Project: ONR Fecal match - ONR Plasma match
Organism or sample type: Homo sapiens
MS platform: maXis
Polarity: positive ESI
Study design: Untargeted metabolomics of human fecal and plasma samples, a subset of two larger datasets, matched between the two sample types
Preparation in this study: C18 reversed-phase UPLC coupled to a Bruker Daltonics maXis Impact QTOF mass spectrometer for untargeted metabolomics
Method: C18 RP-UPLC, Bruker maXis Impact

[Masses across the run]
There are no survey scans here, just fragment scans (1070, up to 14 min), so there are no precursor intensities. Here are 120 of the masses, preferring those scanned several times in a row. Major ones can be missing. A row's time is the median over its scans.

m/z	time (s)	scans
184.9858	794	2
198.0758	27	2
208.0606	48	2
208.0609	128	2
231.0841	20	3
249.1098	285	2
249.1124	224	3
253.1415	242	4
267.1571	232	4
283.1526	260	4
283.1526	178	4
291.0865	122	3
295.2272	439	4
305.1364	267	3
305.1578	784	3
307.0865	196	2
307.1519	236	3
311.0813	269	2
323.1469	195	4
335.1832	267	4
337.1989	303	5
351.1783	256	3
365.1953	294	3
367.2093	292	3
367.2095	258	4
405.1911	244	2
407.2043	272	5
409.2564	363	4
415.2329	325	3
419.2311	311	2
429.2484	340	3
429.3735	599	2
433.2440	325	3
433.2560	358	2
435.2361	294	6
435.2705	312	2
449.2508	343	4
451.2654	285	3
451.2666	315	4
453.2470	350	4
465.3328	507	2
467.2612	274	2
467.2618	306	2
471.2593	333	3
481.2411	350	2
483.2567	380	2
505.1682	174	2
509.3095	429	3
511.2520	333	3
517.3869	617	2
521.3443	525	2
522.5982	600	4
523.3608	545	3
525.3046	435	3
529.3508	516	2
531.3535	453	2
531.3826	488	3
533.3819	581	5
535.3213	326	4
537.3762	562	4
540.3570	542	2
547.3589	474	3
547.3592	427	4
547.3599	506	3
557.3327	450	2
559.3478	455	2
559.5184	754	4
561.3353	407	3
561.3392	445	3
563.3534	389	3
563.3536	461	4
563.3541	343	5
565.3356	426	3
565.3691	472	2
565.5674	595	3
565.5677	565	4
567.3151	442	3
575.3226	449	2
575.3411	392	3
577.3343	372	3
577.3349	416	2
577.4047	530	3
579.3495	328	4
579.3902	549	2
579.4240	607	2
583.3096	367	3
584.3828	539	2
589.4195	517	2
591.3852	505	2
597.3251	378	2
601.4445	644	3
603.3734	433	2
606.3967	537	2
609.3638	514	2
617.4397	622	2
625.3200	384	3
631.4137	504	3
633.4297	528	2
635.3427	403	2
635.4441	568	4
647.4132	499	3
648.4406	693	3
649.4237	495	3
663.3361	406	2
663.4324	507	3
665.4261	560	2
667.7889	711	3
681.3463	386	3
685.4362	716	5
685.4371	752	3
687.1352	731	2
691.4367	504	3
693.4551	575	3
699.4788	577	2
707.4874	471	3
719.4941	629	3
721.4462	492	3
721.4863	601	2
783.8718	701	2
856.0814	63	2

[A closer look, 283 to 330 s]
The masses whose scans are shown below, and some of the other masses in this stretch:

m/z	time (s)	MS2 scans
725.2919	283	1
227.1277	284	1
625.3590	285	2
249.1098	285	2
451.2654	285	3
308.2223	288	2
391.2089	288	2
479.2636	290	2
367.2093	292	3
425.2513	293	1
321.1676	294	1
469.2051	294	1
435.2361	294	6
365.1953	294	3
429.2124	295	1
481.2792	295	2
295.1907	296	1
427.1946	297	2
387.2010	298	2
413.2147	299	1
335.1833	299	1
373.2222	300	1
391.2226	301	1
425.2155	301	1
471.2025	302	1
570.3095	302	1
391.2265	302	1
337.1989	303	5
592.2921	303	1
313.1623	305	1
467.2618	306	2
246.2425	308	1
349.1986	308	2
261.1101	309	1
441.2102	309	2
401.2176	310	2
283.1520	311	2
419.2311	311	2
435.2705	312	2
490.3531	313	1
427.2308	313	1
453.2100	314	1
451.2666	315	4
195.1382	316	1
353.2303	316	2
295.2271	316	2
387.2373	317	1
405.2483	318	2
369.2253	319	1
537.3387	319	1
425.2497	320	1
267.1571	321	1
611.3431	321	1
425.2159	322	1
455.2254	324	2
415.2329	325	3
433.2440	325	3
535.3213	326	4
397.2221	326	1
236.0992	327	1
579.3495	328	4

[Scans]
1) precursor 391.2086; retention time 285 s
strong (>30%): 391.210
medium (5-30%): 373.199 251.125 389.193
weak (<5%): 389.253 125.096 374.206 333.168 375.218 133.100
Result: Losses from the precursor: H2O to 373.199. Tentative composition C20H32NaO6+. This scan alone may not settle the call.

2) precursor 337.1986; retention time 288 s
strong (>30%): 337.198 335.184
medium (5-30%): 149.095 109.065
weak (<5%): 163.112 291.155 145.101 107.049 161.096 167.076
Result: Small ions: 145.101 C11H13+, 109.065 C7H9O+, 107.049 C7H7O+. Formula candidates: C17H30NaO5+ 0.11. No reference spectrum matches.

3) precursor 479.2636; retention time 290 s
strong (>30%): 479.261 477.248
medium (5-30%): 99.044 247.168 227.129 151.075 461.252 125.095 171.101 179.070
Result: Losses from the precursor: H2O to 461.252. Small ions: 171.101 C9H15O3+, 99.044 C5H7O2+. No formula scored well. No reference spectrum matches.

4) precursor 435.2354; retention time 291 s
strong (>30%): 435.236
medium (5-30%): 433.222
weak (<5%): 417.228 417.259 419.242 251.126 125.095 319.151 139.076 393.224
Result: Tentative composition C22H36NaO7+.

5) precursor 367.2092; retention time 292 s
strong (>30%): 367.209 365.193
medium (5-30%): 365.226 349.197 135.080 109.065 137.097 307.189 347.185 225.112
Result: Losses from the precursor: C2H4O2 to 307.189. Tentative composition C18H32NaO6+.

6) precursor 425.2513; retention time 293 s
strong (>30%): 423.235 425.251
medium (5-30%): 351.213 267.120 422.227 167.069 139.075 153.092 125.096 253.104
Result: No formula scored well. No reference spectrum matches.

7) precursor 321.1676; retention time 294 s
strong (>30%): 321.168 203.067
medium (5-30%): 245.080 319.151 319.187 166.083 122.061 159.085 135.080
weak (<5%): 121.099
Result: Tentative composition C16H26NaO5+.
Candidates for C16H26O5 [M+Na]+, with the chance of each:
Artemether, COC1OC2OC3(C)CCC4C(C)CCC(C1C)C24OO3 (0.10)
something else (0.90)

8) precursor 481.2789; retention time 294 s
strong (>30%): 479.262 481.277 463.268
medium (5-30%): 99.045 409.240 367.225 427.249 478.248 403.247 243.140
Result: Losses from the precursor: H2O to 463.268, 3 H2O to 427.249. No formula scored well. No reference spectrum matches.

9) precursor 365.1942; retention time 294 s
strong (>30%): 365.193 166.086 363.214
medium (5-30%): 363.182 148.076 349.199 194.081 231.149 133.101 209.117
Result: Small ions: 133.101 C10H13+. No formula scored well. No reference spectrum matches.

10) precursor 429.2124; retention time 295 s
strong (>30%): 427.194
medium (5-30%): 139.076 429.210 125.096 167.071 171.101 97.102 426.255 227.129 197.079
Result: Small ions: 167.071 C9H11O3+, 139.076 C8H11O2+, 97.102 C7H13+. No formula scored well. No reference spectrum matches.

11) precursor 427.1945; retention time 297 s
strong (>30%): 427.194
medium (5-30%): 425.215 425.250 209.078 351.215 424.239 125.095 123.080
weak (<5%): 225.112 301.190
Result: Small ions: 123.080 C8H11O+. No formula scored well. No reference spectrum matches.

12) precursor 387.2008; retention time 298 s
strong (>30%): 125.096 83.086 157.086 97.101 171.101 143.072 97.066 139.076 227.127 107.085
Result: Tentative composition C19H31O8+. This scan alone may not settle the call.

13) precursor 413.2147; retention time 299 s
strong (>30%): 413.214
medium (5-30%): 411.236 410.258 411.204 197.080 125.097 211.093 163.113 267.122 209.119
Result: No formula scored well. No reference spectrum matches.

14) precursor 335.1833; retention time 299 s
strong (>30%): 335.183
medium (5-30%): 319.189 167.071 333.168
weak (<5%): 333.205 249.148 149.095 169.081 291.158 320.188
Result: Tentative composition C17H28NaO5+.

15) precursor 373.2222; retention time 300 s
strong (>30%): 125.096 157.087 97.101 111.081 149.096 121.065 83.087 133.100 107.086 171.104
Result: Tentative composition C19H33O7+.

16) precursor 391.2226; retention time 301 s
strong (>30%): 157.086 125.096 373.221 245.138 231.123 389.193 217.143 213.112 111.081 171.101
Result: Small ions: 157.086 C8H13O3+, 111.081 C7H11O+. No formula scored well. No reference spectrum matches.

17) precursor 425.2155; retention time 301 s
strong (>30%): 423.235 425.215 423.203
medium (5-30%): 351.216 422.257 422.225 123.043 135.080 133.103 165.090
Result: Losses from the precursor: C2H2O3 to 351.216. Small ions: 135.080 C9H11O+. No formula scored well. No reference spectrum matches.

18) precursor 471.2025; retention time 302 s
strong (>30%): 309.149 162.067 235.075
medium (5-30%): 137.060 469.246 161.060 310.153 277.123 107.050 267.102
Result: Losses from the precursor: C6H10O5 to 309.149. Tentative composition C26H31O8+.

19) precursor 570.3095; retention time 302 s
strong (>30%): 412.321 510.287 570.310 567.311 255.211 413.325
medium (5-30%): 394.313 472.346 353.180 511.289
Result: Ion C29H48NO8S+, likely [M+H]+ of C29H47NO8S; structure open.

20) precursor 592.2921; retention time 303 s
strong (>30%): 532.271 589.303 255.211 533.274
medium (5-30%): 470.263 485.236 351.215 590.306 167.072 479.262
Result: Elutes with scan 19, and together they fit one molecule, C29H47NO8S, as [M+H]+ there and [M+Na]+ here. So this ion is probably C29H47NNaO8S+.

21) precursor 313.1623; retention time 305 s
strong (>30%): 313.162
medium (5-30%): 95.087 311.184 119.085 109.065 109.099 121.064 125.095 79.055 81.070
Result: Tentative composition C14H26NaO6+. This spectrum alone may not be enough to confirm it.

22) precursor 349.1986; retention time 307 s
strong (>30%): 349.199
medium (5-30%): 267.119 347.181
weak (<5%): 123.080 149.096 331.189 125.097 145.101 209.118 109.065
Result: Losses from the precursor: H2O to 331.189. Tentative composition C18H30NaO5+.

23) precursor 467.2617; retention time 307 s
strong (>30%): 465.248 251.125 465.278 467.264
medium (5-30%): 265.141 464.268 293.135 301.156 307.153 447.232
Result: Ion C23H40NaO8+, likely [M+Na]+ of C23H40O8; structure open.

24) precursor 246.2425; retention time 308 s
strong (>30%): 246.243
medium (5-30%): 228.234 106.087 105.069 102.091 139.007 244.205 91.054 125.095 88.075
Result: Tentative composition C14H32NO2+.

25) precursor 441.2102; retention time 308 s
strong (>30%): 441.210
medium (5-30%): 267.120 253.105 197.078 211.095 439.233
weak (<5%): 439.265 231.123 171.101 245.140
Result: Tentative composition C20H34NaO9+.

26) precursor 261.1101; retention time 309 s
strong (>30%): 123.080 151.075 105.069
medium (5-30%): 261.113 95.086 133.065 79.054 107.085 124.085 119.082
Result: Tentative composition C13H18NaO4+.
Candidates for C13H18O4 [M+Na]+, with the chance of each:
CC(C)C(=O)OC1(C)C2CC3CC2C(=O)OC31 (0.09)
CC(C)C(=O)OC1(C)C2CC3C(=O)OC1C3C2 (0.08)
CC(C)C(=O)OC1C2CCC3C(C2)C(=O)OC31 (0.08)
CC(C)C(=O)OC1CC2CC1C1COC(=O)C21 (0.05)
something else (0.70)

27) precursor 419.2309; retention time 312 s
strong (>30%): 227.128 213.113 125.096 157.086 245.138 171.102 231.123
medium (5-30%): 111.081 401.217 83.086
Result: Small ions: 171.102 C9H15O3+, 157.086 C8H13O3+, 111.081 C7H11O+, 83.086 C6H11+. No formula scored well. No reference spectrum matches.

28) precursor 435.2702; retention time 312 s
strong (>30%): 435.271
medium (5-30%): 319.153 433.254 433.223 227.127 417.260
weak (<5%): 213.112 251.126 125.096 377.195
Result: Losses from the precursor: H2O to 417.260. No formula scored well. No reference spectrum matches.

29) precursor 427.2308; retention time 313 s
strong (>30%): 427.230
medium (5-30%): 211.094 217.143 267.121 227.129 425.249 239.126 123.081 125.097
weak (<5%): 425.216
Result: Tentative composition C20H36NaO8+.

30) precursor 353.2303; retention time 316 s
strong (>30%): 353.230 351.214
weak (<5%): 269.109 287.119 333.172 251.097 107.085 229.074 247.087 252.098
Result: Tentative composition C18H34NaO5+.

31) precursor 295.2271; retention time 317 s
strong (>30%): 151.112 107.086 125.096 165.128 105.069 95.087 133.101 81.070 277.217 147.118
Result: Losses from the precursor: H2O to 277.217. Tentatively the lipid FA 18:3;O (C18H30O3, [M+H]+).

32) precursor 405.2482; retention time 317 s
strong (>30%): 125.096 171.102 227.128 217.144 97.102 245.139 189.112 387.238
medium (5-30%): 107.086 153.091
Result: Losses from the precursor: H2O to 387.238. Tentative composition C20H37O8+.

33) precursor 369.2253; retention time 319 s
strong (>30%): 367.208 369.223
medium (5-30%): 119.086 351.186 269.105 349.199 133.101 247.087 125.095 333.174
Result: Small ions: 133.101 C10H13+, 119.086 C9H11+. No formula scored well. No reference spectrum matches.

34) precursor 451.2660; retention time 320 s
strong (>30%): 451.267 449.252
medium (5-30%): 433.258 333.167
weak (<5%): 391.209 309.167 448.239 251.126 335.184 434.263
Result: Tentative composition C23H40NaO7+. This scan alone may not settle the call.

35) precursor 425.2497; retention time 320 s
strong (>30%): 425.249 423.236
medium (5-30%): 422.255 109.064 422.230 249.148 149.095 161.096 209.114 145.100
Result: Small ions: 161.096 C11H13O+. No formula scored well. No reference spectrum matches.

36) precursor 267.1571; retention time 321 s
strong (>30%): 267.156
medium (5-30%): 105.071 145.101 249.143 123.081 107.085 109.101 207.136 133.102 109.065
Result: Losses from the precursor: C2H4O2 to 207.136. Small ions: 109.101 C8H13+. No formula scored well. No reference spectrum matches.

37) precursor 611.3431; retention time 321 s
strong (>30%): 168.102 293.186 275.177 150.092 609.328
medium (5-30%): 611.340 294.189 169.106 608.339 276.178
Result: Ion C33H47N4O7+, likely [M+H]+ of C33H46N4O7; structure open. This scan alone may not settle the call.

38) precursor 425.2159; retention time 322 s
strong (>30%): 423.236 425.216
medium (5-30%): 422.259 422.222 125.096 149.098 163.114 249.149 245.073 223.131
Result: No formula scored well. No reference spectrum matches.

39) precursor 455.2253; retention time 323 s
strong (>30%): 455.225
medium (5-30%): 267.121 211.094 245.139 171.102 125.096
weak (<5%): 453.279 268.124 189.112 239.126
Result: Tentative composition C21H36NaO9+.

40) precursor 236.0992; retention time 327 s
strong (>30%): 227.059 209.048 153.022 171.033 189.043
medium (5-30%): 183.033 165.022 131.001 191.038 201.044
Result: Reads as calcium adduct ion (CaC8H22NO2S+).

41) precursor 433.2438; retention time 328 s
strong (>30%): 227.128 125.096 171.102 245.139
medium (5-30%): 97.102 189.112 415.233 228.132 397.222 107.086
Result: Tentative composition C21H37O9+.

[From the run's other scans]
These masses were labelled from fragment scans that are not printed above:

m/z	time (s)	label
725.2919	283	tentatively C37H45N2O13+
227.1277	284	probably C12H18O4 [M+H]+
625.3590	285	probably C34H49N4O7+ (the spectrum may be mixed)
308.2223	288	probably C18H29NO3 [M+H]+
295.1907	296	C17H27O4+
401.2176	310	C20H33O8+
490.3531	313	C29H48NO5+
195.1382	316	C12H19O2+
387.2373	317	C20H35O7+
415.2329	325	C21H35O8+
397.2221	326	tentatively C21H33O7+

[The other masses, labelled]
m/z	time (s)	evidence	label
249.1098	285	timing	probably [M+Na]+ of the molecule that gives 227.1277 (C12H18O4)
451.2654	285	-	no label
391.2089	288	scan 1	tentatively C20H32NaO6+
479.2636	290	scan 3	no label
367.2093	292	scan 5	tentatively C18H32NaO6+
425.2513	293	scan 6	no label
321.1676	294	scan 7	tentatively C16H26NaO5+
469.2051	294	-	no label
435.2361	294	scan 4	tentatively C22H36NaO7+
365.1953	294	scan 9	no label
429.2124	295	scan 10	no label
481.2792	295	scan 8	no label
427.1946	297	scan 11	no label
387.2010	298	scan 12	tentatively C19H31O8+
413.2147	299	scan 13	no label
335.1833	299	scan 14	tentatively C17H28NaO5+
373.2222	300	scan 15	tentatively C19H33O7+
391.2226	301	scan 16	no label
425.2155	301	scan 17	no label
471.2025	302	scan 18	tentatively C26H31O8+
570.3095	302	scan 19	probably C29H47NO8S [M+H]+
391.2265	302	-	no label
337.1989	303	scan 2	no label
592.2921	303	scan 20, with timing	probably [M+Na]+ of the molecule that gives 570.3095 (C29H47NO8S)
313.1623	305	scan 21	tentatively C14H26NaO6+
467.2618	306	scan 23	probably C23H40O8 [M+Na]+
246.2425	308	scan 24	tentatively C14H32NO2+
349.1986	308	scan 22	tentatively C18H30NaO5+
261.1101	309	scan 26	tentatively C13H18NaO4+
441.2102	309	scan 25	tentatively C20H34NaO9+
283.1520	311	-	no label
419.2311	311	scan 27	no label
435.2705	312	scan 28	no label
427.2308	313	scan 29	tentatively C20H36NaO8+
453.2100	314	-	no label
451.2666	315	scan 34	tentatively C23H40NaO7+
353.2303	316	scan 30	tentatively C18H34NaO5+
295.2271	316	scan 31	tentatively FA 18:3;O, C18H30O3 [M+H]+
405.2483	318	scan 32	tentatively C20H37O8+
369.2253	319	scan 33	no label
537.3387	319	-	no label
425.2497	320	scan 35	no label
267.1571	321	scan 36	no label
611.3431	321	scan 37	probably C33H46N4O7 [M+H]+
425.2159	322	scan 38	no label
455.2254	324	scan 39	tentatively C21H36NaO9+
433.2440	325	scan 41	tentatively C21H37O9+
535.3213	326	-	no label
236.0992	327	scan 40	probably a calcium adduct ion
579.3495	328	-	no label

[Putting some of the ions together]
- At 284 s, 2 masses probably come from one molecule, C12H18O4: 227.1277 [M+H]+ and 249.1098 [M+Na]+.
- At 302 s, 2 masses probably come from one molecule, C29H47NO8S: 570.3095 [M+H]+ and 592.2921 [M+Na]+.